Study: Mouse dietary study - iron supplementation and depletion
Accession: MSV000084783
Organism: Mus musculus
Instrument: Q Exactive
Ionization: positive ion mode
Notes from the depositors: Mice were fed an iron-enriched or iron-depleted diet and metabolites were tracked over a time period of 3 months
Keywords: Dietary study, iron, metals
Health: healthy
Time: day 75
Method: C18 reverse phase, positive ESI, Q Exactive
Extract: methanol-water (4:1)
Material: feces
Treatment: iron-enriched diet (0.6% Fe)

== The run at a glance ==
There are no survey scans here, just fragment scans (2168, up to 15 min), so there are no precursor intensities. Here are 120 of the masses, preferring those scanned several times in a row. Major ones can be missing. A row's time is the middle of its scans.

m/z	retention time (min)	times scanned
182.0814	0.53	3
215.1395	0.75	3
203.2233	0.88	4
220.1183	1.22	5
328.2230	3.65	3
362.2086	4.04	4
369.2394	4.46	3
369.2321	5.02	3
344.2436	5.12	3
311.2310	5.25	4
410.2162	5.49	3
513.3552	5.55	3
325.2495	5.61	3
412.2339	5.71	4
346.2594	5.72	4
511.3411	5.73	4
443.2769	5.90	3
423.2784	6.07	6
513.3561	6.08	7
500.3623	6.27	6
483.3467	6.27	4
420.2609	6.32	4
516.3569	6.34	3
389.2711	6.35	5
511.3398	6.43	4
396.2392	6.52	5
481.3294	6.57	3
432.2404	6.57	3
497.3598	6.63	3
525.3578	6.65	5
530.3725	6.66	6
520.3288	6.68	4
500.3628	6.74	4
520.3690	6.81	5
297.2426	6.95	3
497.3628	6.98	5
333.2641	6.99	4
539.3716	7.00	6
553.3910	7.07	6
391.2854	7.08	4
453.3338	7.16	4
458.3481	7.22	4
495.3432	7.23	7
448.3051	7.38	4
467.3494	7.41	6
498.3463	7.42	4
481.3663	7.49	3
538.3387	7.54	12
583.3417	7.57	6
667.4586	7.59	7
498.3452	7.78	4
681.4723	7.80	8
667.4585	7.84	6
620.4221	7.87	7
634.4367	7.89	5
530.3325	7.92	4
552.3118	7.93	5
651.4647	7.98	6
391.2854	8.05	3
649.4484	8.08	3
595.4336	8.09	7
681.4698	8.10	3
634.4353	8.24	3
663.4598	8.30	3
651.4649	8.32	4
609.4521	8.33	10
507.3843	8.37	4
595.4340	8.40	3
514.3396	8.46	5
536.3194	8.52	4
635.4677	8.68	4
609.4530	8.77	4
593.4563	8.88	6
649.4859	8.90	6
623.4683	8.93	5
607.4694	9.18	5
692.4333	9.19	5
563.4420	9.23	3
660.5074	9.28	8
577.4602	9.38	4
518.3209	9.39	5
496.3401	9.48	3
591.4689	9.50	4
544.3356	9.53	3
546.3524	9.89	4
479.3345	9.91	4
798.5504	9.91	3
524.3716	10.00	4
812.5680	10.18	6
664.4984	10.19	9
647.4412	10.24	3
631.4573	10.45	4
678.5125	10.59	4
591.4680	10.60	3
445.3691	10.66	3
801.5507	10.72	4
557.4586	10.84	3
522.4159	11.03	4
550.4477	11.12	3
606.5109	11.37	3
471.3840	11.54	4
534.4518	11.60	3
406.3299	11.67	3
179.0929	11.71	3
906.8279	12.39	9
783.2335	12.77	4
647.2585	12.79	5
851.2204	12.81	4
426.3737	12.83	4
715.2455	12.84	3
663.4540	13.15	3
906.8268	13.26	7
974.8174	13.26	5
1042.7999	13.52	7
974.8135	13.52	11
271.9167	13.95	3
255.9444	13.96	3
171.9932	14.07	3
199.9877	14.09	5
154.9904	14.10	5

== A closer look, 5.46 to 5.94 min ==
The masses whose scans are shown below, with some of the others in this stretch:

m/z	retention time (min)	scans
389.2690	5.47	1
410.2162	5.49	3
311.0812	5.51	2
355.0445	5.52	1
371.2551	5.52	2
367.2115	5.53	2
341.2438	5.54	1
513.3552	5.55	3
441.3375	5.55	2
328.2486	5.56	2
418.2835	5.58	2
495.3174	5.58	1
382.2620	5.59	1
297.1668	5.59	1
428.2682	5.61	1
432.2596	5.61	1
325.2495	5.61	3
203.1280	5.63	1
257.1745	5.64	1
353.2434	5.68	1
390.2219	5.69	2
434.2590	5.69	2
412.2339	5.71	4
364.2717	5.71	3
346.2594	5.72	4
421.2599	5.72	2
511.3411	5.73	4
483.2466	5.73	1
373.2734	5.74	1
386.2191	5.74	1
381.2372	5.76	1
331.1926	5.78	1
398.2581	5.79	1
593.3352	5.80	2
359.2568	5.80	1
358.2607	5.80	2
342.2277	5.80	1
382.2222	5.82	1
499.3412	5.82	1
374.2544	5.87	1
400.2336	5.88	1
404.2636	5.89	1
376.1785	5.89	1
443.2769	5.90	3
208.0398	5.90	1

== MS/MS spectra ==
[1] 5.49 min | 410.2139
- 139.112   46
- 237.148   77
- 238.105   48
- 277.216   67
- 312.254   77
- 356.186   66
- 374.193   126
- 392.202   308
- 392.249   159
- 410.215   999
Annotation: Precursor loses 2 H2O to 374.193. Low-mass fragments fit 139.112 C9H15O+.

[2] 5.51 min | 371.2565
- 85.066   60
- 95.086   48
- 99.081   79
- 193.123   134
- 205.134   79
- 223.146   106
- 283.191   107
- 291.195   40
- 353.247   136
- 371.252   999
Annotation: Precursor loses H2O to 353.247. Low-mass fragments fit 99.081 C6H11O+, 95.086 C7H11+, 85.066 C5H9O+.

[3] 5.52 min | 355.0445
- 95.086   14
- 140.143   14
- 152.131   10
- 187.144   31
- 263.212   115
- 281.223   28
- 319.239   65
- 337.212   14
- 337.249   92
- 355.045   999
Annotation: Low-mass fragments fit 140.143 C9H18N+, 95.086 C7H11+.

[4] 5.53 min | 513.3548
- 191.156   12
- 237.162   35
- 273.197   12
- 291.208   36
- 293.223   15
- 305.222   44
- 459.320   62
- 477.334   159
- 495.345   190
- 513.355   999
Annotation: Precursor loses H2O to 495.345, 2 H2O to 477.334. Formula candidates: C27H49N2O7+ 0.53. If right, neutral C27H48N2O7, [M+H]+. If C27H49N2O7+: peaks explained: 495.345 C27H47N2O6+, 477.334 C27H45N2O5+.

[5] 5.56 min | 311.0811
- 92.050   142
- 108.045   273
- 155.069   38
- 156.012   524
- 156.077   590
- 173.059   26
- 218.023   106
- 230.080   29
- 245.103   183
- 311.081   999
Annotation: C12H14N4O4S, seen as [M+H]+. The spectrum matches Sulfadimethoxine, COc1cc(NS(=O)(=O)c2ccc(N)cc2)nc(OC)n1 (MSI level 2).

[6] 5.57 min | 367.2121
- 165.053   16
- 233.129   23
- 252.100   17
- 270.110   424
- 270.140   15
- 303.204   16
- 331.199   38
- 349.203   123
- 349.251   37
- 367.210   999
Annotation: Precursor loses H2O to 349.203. Formula candidates: C20H31O6+ 0.91. If right, neutral C20H30O6, [M+H]+.

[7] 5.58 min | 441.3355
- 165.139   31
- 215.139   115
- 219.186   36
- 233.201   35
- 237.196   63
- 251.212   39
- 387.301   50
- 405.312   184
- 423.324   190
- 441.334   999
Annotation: Low-mass fragments fit 165.139 C10H17N2+.

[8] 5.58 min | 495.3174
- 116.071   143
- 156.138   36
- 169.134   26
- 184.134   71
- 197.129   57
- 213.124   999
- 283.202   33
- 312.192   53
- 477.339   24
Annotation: Ion formula probably C25H43N4O6+. (p = 0.67)

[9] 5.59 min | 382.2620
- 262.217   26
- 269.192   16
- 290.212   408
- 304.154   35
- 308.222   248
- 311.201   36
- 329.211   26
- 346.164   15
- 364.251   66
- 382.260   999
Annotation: Fragment formulas: 364.251 C21H34NO4+, 311.201 C21H27O2+, 308.222 C18H30NO3+, 290.212 C18H28NO2+. Ion formula probably C21H36NO5+. (p = 0.67).
Possible structures for C21H35NO5 [M+H]+ (probability): 15% 2,3-dihydroxypropyl 4-(11-hydroxyundecylamino)benzoate, O=C(OCC(O)CO)c1ccc(NCCCCCCCCCCCO)cc1; 85% not listed

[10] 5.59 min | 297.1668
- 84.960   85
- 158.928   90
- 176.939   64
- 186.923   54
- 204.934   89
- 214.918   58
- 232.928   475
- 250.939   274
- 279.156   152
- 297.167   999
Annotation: Likely inorganic or metal-containing ion. (p = 0.80)

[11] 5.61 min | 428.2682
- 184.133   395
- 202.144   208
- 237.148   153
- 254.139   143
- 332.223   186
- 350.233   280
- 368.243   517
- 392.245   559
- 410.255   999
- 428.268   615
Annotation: Not annotated.

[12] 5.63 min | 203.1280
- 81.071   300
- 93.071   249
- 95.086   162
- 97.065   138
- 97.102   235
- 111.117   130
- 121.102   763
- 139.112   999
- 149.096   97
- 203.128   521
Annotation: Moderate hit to Sebacic acid, O=C(O)CCCCCCCCC(=O)O; C10H18O4 as [M+H]+. The formula is firmer than the structure.

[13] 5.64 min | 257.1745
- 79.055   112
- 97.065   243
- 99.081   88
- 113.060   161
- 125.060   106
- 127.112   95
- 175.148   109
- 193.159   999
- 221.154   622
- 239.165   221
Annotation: Ion formula C14H25O4+; adduct and structure open. (p = 1.00)

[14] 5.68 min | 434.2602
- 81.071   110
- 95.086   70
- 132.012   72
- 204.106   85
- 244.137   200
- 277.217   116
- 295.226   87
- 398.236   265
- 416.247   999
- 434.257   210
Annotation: C21H40NO6S+; most likely C21H39NO6S as [M+H]+. No structure assigned. (p = 0.89)

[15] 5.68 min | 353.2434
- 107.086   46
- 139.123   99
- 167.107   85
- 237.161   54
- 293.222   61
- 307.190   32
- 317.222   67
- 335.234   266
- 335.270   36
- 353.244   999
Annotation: Assigned ions: 335.234 C19H31N2O3+, 237.161 C13H21N2O2+, 167.107 C10H15O2+, 139.123 C8H15N2+. Ion formula C19H33N2O4+; adduct and structure open. (p = 0.95)

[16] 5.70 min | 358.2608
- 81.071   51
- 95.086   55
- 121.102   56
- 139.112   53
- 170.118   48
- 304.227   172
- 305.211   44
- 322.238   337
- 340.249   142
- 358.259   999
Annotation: Peaks explained: 340.249 C19H34NO4+, 322.238 C19H32NO3+, 304.227 C19H30NO2+, 139.112 C9H15O+, 121.102 C9H13+, 95.086 C7H11+. C19H36NO5+; most likely C19H35NO5 as [M+H]+. No structure assigned. (p = 0.74)

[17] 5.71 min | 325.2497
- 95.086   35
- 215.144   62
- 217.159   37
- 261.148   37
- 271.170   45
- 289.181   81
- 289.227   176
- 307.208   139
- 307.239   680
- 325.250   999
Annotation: Peaks explained: 307.239 C18H31N2O2+, 289.227 C18H29N2O+, 215.144 C15H19O+. Ion formula C18H33N2O3+; adduct and structure open. (p = 0.97)

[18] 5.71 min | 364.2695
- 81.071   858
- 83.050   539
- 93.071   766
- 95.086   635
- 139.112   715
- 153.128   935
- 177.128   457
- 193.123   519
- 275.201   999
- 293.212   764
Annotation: Fragment formulas: 275.201 C18H27O2+, 153.128 C10H17O+, 93.071 C7H9+, 81.071 C6H9+. Tentatively the lipid FA 18:1;O4 (C18H34O6, [M+NH4]+). (p = 0.58)

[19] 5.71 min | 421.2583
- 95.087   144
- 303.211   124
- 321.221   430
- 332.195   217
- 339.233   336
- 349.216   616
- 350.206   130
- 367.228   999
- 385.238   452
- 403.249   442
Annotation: Ion formula C24H37O6+; adduct and structure open. (p = 1.00) Class: Steroids and steroid derivatives.

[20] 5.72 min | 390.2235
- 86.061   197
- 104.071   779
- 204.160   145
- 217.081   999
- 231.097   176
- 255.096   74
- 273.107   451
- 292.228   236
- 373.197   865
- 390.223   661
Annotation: Low-mass fragments fit 104.071 C4H10NO2+, 86.061 C4H8NO+.

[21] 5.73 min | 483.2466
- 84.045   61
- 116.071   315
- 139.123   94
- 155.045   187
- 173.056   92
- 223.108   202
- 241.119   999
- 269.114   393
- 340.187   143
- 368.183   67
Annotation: Low-mass fragments fit 173.056 C6H9N2O4+, 155.045 C6H7N2O3+, 139.123 C8H15N2+, 116.071 C5H10NO2+, 84.045 C4H6NO+. Formula candidates: C25H36N2NaO6+ 0.10.

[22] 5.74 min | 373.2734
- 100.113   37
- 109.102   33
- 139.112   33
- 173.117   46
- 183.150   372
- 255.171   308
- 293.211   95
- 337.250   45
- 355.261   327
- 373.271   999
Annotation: Low-mass fragments fit 109.102 C8H13+, 100.113 C6H14N+.

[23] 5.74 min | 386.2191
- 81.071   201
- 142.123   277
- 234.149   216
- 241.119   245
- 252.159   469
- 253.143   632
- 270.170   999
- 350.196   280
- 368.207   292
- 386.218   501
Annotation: C19H32NO7+; most likely C19H31NO7 as [M+H]+. No structure assigned. (p = 0.75)

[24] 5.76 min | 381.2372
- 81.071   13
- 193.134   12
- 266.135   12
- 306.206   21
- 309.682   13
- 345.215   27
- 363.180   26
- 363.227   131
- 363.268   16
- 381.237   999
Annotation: Precursor loses H2O to 363.227, C2H5NO2 to 306.206. Low-mass fragments fit 81.071 C6H9+.

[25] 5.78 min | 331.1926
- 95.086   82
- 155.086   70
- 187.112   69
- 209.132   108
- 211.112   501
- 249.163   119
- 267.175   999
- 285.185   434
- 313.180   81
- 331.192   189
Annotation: [M+H]+ of C20H26O4; a weak lead is 15-Hydroxy-7-oxodehydroabietic acid, CC(C)(O)c1ccc2c(c1)C(=O)CC1C(C)(C(=O)O)CCCC21C or something close to it. (p = 0.66). Class: Prenol lipids.
Possible structures for C20H26O4 [M+H]+ (probability): 24% 15-Hydroxy-7-oxodehydroabietic acid, CC(C)(O)c1ccc2c(c1)C(=O)CC1C(C)(C(=O)O)CCCC21C; 12% C=C(CO)c1ccc2c(c1)C(O)CC1C(C)(C(=O)O)CCCC21C; 64% not listed

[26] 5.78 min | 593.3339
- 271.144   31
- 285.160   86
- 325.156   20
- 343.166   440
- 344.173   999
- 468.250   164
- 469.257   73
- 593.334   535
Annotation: Fragment formulas: 468.250 C26H34N3O5+, 343.166 C19H23N2O4+, 285.160 C17H21N2O2+. C33H45N4O6+; most likely C33H44N4O6 as [M+H]+. No structure assigned. (p = 0.74).
Possible structures for C33H44N4O6 [M+H]+ (probability): 16% CCC1=C(C)C(Cc2[nH]c(C=C3N=C(CC4NC(=O)C(C)C4CC)C(C)=C3CCC(=O)O)c(CCC(=O)O)c2C)NC1=O (in silico); 84% not listed

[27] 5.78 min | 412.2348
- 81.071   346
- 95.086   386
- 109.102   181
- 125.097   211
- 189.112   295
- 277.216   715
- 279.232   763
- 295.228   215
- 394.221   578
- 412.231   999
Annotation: Low-mass fragments fit 125.097 C8H13O+, 109.102 C8H13+, 95.086 C7H11+, 81.071 C6H9+.

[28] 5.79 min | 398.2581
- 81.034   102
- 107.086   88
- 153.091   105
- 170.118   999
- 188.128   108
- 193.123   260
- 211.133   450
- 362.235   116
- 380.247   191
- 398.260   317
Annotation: Low-mass fragments fit 107.086 C8H11+, 81.034 C5H5O+.

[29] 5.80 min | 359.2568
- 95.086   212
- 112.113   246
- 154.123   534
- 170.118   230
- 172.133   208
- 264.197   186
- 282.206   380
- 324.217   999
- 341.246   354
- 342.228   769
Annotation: Ion formula probably C23H35O3+. This scan alone may not settle the call.

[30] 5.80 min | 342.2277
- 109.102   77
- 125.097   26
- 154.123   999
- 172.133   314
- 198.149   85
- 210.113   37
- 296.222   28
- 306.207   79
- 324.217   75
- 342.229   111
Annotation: Ion formula C18H32NO5+; adduct and structure open. (p = 0.99)

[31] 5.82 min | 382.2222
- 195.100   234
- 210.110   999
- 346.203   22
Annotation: Ion formula C20H32NO6+; adduct and structure open. Another ion of the same compound would help confirm this. (p = 0.93)

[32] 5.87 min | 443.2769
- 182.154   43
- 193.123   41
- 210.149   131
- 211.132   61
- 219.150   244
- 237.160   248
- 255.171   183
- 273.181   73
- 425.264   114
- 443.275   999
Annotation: Formula candidates: C22H39N2O7+ 0.33.

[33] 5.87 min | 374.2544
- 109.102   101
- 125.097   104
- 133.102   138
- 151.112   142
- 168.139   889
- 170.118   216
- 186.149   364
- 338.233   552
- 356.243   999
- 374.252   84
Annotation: Fragments: 356.243 C19H34NO5+, 168.139 C10H18NO+. Ion formula probably C19H36NO6+. (p = 0.69)

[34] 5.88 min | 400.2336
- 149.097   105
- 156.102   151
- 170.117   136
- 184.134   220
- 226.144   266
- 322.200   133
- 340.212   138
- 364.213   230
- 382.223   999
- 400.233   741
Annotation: Fragment formulas: 382.223 C20H32NO6+, 226.144 C12H20NO3+. Ion formula C20H34NO7+; adduct and structure open. (p = 0.98).
Possible structures for C20H33NO7 [M+H]+ (probability): 10% candoxatrilat, COCCOCC(CC1(C(=O)NC2CCC(C(=O)O)CC2)CCCC1)C(=O)O; 90% not listed

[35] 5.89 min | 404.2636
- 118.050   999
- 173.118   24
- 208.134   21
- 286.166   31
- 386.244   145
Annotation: Low-mass fragments fit 118.050 C4H8NO3+. Formula candidates: C20H38NO7+ 0.19.

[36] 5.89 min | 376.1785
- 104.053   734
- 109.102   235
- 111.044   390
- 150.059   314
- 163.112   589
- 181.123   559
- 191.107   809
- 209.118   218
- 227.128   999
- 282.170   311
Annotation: C17H30NO6S+; most likely C17H29NO6S as [M+H]+. No structure assigned. (p = 0.97).
Possible structures for C17H29NO6S [M+H]+ (probability): 11% CSCCC(NC(=O)CCC(=O)CCCCCCCC(=O)O)C(=O)O (in silico); 7% CSCCC(NC(=O)CCCCCCCC(=O)CCC(=O)O)C(=O)O (in silico); 82% not listed

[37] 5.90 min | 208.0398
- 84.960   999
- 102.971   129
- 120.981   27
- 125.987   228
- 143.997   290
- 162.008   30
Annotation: Likely calcium adduct ion: CaC7H10N3O2+. (p = 0.80)

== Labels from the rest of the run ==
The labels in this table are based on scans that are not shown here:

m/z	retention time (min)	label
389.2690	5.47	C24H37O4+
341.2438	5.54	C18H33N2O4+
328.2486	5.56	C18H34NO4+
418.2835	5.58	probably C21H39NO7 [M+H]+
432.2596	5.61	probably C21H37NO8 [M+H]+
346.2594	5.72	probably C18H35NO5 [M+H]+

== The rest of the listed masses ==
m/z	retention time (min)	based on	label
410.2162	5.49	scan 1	no label
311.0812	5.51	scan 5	putatively Sulfadimethoxine, C12H14N4O4S [M+H]+, often an added standard
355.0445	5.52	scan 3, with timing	probably [M+2Na-H]+ of the molecule that gives 311.0812 (putatively Sulfadimethoxine), often an added standard
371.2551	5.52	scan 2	no label
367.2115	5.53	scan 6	no label
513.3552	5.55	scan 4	no label
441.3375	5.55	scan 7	no label
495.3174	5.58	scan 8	tentatively C25H43N4O6+
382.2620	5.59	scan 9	tentatively C21H36NO5+
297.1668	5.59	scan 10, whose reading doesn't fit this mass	no label
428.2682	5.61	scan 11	no label
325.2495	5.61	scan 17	C18H33N2O3+
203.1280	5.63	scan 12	tentatively Sebacic acid or an isomer, C10H18O4 [M+H]+
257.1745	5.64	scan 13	C14H25O4+
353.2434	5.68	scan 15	C19H33N2O4+
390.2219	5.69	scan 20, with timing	probably [M+2Na-H]+ of the molecule that gives 346.2594 (C18H35NO5)
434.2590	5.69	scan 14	probably C21H39NO6S [M+H]+
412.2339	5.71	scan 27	no label
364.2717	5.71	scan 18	tentatively FA 18:1;O4, C18H34O6 [M+NH4]+
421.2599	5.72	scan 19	C24H37O6+
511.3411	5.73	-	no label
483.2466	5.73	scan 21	no label
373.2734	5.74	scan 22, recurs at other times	no label (perhaps background, or a peak's tail)
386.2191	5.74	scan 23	probably C19H31NO7 [M+H]+
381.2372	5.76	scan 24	no label
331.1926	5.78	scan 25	tentatively 15-Hydroxy-7-oxodehydroabietic acid or an isomer, C20H26O4 [M+H]+
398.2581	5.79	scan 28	no label
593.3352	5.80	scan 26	probably C33H44N4O6 [M+H]+
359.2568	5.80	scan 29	tentatively C23H35O3+
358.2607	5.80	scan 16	probably C19H35NO5 [M+H]+
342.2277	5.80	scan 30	C18H32NO5+
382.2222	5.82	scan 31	probably C20H32NO6+
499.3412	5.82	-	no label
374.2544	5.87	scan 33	tentatively C19H36NO6+
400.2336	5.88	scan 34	C20H34NO7+
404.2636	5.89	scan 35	no label
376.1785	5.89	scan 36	probably C17H29NO6S [M+H]+
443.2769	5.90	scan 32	no label
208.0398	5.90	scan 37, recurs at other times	probably a calcium adduct ion (perhaps background, or a peak's tail)

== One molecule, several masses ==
- At 5.51 min, 2 masses probably come from one molecule, putatively Sulfadimethoxine (C12H14N4O4S), often an added standard: 311.0812 [M+H]+ and 355.0445 [M+2Na-H]+.
- At 5.72 min, 2 masses probably come from one molecule, C18H35NO5: 346.2594 [M+H]+ and 390.2219 [M+2Na-H]+.